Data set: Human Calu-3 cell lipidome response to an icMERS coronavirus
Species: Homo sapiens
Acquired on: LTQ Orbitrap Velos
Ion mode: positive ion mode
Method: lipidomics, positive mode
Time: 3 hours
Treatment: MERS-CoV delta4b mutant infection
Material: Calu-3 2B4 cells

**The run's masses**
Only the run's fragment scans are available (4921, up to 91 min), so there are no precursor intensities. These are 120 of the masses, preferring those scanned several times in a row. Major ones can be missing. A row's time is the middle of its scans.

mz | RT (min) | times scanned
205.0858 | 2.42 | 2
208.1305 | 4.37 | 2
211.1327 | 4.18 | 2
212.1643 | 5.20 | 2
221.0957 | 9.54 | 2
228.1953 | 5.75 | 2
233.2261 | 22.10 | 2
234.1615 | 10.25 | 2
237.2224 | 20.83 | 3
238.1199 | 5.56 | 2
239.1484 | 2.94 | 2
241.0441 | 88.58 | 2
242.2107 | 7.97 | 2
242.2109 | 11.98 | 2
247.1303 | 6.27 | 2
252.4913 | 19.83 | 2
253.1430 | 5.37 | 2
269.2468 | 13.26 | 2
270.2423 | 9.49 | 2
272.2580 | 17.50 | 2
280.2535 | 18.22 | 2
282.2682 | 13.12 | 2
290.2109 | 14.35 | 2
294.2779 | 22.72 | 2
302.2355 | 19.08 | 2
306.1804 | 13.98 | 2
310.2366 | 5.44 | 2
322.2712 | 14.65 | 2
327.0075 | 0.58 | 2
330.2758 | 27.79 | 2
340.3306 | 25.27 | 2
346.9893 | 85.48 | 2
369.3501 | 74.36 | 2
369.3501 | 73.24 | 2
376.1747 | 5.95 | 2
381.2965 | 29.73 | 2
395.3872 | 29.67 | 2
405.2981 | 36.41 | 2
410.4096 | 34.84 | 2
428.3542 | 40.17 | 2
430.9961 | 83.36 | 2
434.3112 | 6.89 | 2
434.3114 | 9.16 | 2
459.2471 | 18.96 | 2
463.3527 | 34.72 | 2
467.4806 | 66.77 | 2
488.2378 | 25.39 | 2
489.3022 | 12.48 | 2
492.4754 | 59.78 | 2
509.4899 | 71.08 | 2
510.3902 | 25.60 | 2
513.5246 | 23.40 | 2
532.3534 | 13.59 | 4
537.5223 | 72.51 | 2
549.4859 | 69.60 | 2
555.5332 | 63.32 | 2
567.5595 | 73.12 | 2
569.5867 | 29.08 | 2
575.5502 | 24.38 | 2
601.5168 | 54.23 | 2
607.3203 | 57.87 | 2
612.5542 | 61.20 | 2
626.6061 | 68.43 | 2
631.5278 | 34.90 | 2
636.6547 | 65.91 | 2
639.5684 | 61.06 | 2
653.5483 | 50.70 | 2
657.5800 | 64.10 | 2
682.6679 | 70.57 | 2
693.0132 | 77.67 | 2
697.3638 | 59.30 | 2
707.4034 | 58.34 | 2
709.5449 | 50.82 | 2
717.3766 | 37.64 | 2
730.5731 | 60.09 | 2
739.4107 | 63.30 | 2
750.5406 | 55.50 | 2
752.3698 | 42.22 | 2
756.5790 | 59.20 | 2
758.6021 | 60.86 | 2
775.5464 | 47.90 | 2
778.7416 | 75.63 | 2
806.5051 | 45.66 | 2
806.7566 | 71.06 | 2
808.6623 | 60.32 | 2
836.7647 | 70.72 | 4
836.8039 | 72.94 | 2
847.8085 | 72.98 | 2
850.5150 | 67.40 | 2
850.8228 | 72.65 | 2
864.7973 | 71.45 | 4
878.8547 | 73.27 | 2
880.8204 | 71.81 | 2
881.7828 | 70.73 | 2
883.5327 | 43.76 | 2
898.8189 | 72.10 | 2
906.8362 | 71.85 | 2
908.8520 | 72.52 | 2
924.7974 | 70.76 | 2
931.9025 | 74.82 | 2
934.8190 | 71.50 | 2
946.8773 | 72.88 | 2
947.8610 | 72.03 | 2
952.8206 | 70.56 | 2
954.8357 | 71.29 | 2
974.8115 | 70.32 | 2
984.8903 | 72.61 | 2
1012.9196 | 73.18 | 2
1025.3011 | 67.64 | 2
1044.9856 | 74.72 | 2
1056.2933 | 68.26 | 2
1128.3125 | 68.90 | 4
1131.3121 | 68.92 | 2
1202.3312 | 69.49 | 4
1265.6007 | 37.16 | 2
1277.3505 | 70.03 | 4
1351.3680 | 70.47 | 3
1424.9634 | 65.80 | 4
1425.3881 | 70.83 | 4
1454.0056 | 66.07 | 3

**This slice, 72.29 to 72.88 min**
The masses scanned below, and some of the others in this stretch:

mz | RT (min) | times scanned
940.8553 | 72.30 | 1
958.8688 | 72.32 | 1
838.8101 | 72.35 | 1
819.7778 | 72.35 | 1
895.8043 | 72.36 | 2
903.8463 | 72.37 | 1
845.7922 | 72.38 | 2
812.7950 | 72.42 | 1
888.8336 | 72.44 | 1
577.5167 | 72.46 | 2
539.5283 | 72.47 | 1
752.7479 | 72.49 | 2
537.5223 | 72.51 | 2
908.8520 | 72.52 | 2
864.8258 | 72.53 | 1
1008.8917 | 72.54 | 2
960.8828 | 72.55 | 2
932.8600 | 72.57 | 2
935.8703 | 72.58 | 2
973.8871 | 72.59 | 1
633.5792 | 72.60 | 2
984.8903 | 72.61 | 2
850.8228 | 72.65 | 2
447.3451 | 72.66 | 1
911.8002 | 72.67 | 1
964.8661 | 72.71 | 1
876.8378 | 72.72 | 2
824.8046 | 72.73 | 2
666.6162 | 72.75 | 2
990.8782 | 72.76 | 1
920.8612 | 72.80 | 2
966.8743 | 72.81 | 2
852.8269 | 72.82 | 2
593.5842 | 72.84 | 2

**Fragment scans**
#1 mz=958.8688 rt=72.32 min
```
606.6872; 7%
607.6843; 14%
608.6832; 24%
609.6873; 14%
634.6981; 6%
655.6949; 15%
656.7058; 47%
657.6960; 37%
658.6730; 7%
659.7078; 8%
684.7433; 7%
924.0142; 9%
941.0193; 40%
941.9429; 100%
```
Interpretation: Best ion formula, uncertain: C61H114NO6+. The selected precursor is its M+2 isotope peak.

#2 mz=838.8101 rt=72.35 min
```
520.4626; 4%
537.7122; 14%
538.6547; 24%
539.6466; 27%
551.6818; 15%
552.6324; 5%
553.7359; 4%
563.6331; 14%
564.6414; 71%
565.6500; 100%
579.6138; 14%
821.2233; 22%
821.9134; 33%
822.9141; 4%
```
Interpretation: Best ion formula, uncertain: C53H106NO5+. The selected precursor is its M+2 isotope peak.

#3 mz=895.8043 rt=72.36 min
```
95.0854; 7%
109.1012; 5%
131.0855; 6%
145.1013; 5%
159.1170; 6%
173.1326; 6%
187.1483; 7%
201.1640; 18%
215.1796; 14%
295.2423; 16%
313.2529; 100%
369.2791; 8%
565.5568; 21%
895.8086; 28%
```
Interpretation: Ion C59H107O5+, likely [M+H]+ of C59H106O5; structure open. Class: Glycerolipids.
Annotated peaks: 95.0854 = C7H11+; 109.1012 = C8H13+; 131.0855 = C10H11+; 145.1013 = C11H13+; 159.1170 = C12H15+; 173.1326 = C13H17+; 187.1483 = C14H19+; 201.1640 = C15H21+; 215.1796 = C16H23+; 295.2423 = C22H31+; 313.2529 = C22H33O+; 369.2791 = C25H37O2+; 565.5568 = C37H73O3+; 895.8086 = C59H107O5+ precursor

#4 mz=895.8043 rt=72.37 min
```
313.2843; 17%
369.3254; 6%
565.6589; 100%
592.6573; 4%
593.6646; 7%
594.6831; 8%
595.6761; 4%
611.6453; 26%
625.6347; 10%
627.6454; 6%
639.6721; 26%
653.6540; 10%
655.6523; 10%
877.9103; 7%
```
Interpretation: Ion formula C59H107O5+; adduct and structure open. A better scan would help confirm this. Much of the strong signal is not assigned to this ion.

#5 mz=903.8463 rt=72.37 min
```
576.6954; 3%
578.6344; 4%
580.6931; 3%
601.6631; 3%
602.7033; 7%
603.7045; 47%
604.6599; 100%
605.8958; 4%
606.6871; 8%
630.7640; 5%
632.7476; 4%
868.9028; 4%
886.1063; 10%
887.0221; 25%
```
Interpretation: Best ion formula, uncertain: C57H111N2O5+. This ion alone may not settle the call.

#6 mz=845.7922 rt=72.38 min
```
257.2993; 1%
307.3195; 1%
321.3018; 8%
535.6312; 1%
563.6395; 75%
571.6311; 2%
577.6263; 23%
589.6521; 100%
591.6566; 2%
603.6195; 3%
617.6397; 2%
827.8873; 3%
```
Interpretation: Best ion formula, uncertain: C55H105O5+. A better scan would help confirm this.

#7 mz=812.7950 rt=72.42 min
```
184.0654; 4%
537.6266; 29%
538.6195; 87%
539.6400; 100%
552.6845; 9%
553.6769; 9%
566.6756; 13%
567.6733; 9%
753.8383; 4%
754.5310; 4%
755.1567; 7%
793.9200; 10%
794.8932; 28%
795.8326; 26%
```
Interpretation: Best ion formula, uncertain: C51H104NO5+. The selected precursor is its M+2 isotope peak.

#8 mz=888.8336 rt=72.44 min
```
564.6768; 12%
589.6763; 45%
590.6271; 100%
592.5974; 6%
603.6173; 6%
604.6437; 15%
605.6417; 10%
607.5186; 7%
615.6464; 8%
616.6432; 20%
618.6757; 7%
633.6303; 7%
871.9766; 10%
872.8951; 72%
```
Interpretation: Best ion formula, uncertain: C57H110NO5+.

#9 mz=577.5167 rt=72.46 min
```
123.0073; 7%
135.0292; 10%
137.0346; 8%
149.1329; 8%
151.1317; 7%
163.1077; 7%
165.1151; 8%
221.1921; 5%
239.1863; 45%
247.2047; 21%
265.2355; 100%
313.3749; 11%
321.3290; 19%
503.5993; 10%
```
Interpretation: Ion formula C37H69O4+; adduct and structure open. A better scan would help confirm this. Much of the strong signal is not assigned to this ion.

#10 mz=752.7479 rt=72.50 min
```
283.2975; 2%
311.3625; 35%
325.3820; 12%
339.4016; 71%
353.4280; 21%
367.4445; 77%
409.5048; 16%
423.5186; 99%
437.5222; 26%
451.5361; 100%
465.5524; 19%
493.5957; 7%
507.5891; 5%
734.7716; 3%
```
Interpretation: Best ion formula, uncertain: C48H98NO4+. A better scan would help confirm this.

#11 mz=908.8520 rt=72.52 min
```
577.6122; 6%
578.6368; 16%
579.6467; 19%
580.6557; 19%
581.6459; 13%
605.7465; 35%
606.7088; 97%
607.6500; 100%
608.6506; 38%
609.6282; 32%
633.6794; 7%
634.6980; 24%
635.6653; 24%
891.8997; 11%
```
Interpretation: Best ion formula, uncertain: C57H112NO6+. The selected precursor is its M+2 isotope peak.

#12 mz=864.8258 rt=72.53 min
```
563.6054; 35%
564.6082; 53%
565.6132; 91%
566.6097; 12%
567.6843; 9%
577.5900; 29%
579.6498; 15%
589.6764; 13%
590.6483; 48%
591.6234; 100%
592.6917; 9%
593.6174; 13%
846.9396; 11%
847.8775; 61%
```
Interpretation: Best ion formula, uncertain: C55H108NO5+. The selected precursor is its M+2 isotope peak.

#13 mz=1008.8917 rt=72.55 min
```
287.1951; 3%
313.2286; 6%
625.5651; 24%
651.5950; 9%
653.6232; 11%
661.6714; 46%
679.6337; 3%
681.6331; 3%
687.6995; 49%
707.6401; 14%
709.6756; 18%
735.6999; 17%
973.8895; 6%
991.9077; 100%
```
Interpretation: Best ion formula, uncertain: C65H118NO6+. A better scan would help confirm this.
Annotated peaks: 653.6232 = C45H81O2+; 687.6995 = C47H91O2+; 709.6756 = C48H87NO2+•; 735.6999 = C51H91O2+

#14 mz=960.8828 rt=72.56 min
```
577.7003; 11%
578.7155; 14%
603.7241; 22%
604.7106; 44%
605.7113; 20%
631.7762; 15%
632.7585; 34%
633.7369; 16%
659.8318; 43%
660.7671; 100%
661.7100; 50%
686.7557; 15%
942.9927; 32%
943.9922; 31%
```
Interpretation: Ion formula C61H116NO6+; adduct and structure open. The selected precursor is its M+2 isotope peak.

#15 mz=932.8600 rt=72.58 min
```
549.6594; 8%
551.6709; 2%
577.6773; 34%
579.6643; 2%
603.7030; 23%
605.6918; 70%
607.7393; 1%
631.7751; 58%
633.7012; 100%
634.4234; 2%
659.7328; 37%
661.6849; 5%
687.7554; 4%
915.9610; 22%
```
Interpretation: Best ion formula, uncertain: C59H114NO6+.

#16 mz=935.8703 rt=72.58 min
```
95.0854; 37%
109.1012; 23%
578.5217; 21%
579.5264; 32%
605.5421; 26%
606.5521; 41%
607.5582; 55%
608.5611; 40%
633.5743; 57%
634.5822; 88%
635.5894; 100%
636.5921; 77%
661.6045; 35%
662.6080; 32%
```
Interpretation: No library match. Formula: undetermined. By mass alone: 109.1012 C8H13+, 95.0854 C7H11+.

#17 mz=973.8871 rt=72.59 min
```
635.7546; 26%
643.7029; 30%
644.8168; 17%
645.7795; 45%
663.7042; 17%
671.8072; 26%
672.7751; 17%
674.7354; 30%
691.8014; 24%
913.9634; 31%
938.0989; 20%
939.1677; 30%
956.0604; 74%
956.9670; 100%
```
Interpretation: Ion formula C61H117N2O6+; adduct and structure open. This ion alone may not settle the call.

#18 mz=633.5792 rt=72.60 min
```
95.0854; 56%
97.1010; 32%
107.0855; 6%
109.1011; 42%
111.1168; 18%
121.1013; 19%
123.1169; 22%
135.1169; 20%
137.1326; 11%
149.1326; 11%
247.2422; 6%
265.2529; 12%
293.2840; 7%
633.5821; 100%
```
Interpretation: Best ion formula, uncertain: C41H77O4+.
Annotated peaks: 95.0854 = C7H11+; 97.1010 = C7H13+; 107.0855 = C8H11+; 109.1011 = C8H13+; 111.1168 = C8H15+; 121.1013 = C9H13+; 123.1169 = C9H15+; 135.1169 = C10H15+; 137.1326 = C10H17+; 149.1326 = C11H17+; 247.2422 = C18H31+; 265.2529 = C18H33O+; 293.2840 = C20H37O+; 633.5821 = C41H77O4+ precursor

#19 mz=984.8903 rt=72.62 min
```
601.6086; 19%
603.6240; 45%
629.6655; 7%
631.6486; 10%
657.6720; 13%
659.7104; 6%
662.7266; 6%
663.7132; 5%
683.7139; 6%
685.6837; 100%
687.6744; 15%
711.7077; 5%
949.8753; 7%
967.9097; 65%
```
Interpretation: Best ion formula, uncertain: C63H118NO6+. A better scan would help confirm this.

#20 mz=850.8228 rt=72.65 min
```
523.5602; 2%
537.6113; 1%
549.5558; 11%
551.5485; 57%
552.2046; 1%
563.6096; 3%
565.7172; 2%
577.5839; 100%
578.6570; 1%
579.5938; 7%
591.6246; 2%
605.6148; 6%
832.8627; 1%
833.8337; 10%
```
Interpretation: Best ion formula, uncertain: C54H108NO5+. A better scan would help confirm this.

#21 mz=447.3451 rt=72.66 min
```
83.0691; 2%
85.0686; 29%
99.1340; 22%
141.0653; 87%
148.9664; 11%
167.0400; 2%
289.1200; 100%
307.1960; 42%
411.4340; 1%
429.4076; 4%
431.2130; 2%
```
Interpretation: Best ion formula, uncertain: C28H47O4+. A better scan would help confirm this. Much of the strong signal is not assigned to this ion.

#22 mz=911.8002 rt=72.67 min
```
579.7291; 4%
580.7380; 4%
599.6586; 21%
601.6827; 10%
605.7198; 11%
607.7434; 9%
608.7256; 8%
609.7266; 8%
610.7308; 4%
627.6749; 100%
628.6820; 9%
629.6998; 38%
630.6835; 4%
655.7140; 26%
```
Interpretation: Ion formula C57H108NaO6+; adduct and structure open. A better scan would help confirm this.

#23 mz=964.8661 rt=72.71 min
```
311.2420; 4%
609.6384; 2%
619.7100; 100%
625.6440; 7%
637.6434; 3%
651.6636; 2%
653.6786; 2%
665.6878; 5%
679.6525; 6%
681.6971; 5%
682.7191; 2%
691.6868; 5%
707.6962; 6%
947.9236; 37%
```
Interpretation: Best ion formula, uncertain: C63H114NO5+.
Annotated peaks: 619.7100 = C44H91+

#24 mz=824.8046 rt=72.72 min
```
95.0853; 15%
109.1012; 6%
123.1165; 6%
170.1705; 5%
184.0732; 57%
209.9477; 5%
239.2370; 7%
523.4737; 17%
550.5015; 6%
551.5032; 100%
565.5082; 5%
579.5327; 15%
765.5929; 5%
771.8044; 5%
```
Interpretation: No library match. Formula: undetermined. By mass alone: 123.1165 C9H15+, 109.1012 C8H13+, 95.0853 C7H11+.

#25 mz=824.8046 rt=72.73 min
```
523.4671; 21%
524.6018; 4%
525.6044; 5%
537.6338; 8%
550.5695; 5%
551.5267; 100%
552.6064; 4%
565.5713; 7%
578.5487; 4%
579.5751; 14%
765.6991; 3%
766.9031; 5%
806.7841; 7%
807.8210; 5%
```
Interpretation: Best ion formula, uncertain: C52H106NO5+.
Annotated peaks: 552.6064 = C37H78NO+

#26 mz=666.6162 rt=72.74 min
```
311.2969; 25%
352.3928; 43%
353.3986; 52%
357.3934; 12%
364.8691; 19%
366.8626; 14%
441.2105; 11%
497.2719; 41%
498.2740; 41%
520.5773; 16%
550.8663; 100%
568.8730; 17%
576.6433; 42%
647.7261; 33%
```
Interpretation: Ion formula C45H80NO2+; adduct and structure open. A better scan would help confirm this.

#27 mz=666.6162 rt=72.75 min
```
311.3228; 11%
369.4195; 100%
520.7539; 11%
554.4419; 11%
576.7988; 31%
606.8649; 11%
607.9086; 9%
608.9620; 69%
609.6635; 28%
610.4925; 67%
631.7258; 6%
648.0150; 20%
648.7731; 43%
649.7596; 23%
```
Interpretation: Best ion formula, uncertain: C45H80NO2+. A better scan would help confirm this. Much of the strong signal is not assigned to this ion.

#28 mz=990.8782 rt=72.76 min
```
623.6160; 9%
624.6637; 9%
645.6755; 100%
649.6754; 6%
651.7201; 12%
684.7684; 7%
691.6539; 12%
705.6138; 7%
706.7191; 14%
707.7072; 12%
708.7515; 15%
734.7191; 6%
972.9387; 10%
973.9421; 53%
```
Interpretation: Best ion formula, uncertain: C65H116NO5+. A better scan would help confirm this.

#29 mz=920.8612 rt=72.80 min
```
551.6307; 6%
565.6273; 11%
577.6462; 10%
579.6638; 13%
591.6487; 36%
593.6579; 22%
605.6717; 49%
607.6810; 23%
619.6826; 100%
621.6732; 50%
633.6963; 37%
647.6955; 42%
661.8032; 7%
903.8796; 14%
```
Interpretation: Best ion formula, uncertain: C58H114NO6+.

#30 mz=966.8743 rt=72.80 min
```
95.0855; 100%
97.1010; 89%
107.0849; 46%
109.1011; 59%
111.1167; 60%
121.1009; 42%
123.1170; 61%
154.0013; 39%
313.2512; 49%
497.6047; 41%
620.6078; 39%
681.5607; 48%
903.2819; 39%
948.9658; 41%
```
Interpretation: Best ion formula, uncertain: C63H114NO5+. The selected precursor is its M+2 isotope peak.

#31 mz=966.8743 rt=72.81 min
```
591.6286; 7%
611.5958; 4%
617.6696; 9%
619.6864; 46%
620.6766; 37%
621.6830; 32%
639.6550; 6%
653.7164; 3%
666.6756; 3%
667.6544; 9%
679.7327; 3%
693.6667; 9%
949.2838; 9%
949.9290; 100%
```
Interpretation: Best ion formula, uncertain: C63H114NO5+. The selected precursor is its M+2 isotope peak.

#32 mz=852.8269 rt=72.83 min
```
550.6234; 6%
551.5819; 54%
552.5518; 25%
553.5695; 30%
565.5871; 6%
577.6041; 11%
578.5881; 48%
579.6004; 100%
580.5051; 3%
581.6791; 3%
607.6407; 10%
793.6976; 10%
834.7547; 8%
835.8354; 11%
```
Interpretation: Best ion formula, uncertain: C54H108NO5+. The selected precursor is its M+2 isotope peak.

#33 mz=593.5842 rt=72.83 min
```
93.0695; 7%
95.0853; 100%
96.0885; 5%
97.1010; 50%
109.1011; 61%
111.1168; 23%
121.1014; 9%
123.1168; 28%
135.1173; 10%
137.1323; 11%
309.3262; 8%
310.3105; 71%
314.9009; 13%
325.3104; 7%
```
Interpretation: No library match. Formula: undetermined. By mass alone: 137.1323 C10H17+, 135.1173 C10H15+, 123.1168 C9H15+, 121.1014 C9H13+, 111.1168 C8H15+, 109.1011 C8H13+, 97.1010 C7H13+, 95.0853 C7H11+, 93.0695 C7H9+.

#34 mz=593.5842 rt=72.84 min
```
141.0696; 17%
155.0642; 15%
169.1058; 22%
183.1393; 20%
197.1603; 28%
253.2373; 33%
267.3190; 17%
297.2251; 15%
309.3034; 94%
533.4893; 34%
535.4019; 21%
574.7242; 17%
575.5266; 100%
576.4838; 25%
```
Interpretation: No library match. Formula: undetermined. By mass alone: 141.0696 C11H9+.

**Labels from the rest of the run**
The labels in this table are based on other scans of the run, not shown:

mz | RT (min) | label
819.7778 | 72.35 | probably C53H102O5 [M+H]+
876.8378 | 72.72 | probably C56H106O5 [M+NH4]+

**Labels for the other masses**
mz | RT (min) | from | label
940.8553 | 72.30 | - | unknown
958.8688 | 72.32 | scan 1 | perhaps an isotope peak of C61H114NO6+
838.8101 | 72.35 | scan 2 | perhaps an isotope peak of C53H106NO5+
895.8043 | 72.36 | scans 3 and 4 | probably C59H106O5 [M+H]+
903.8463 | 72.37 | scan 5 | tentatively C57H111N2O5+
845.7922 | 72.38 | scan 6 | tentatively C55H105O5+
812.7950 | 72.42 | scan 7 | perhaps an isotope peak of C51H104NO5+
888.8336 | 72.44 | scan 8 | tentatively C57H110NO5+
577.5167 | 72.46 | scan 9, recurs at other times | probably C37H69O4+ (the spectrum may be mixed) (perhaps background, or a peak's tail)
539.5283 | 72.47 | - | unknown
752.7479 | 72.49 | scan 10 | tentatively C48H98NO4+
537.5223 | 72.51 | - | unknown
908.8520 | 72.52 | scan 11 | perhaps an isotope peak of C57H112NO6+
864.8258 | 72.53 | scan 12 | perhaps an isotope peak of C55H108NO5+
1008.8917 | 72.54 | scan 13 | tentatively C65H118NO6+
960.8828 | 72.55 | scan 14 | perhaps an isotope peak of C61H116NO6+
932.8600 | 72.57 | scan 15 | tentatively C59H114NO6+
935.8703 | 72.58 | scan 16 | unknown
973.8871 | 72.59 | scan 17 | probably C61H117N2O6+
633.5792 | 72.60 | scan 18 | tentatively C41H77O4+
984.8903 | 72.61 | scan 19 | tentatively C63H118NO6+
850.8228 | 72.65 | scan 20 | tentatively C54H108NO5+
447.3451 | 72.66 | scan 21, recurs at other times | tentatively C28H47O4+ (the spectrum may be mixed) (perhaps background, or a peak's tail)
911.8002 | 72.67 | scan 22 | probably C57H108NaO6+
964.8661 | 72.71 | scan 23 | tentatively C63H114NO5+
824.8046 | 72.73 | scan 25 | tentatively C52H106NO5+
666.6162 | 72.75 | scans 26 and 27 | probably C45H80NO2+
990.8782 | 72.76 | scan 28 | tentatively C65H116NO5+
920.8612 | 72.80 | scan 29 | tentatively C58H114NO6+
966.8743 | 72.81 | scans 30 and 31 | perhaps an isotope peak of C63H114NO5+
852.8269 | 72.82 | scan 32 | perhaps an isotope peak of C54H108NO5+
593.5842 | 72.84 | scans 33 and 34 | unknown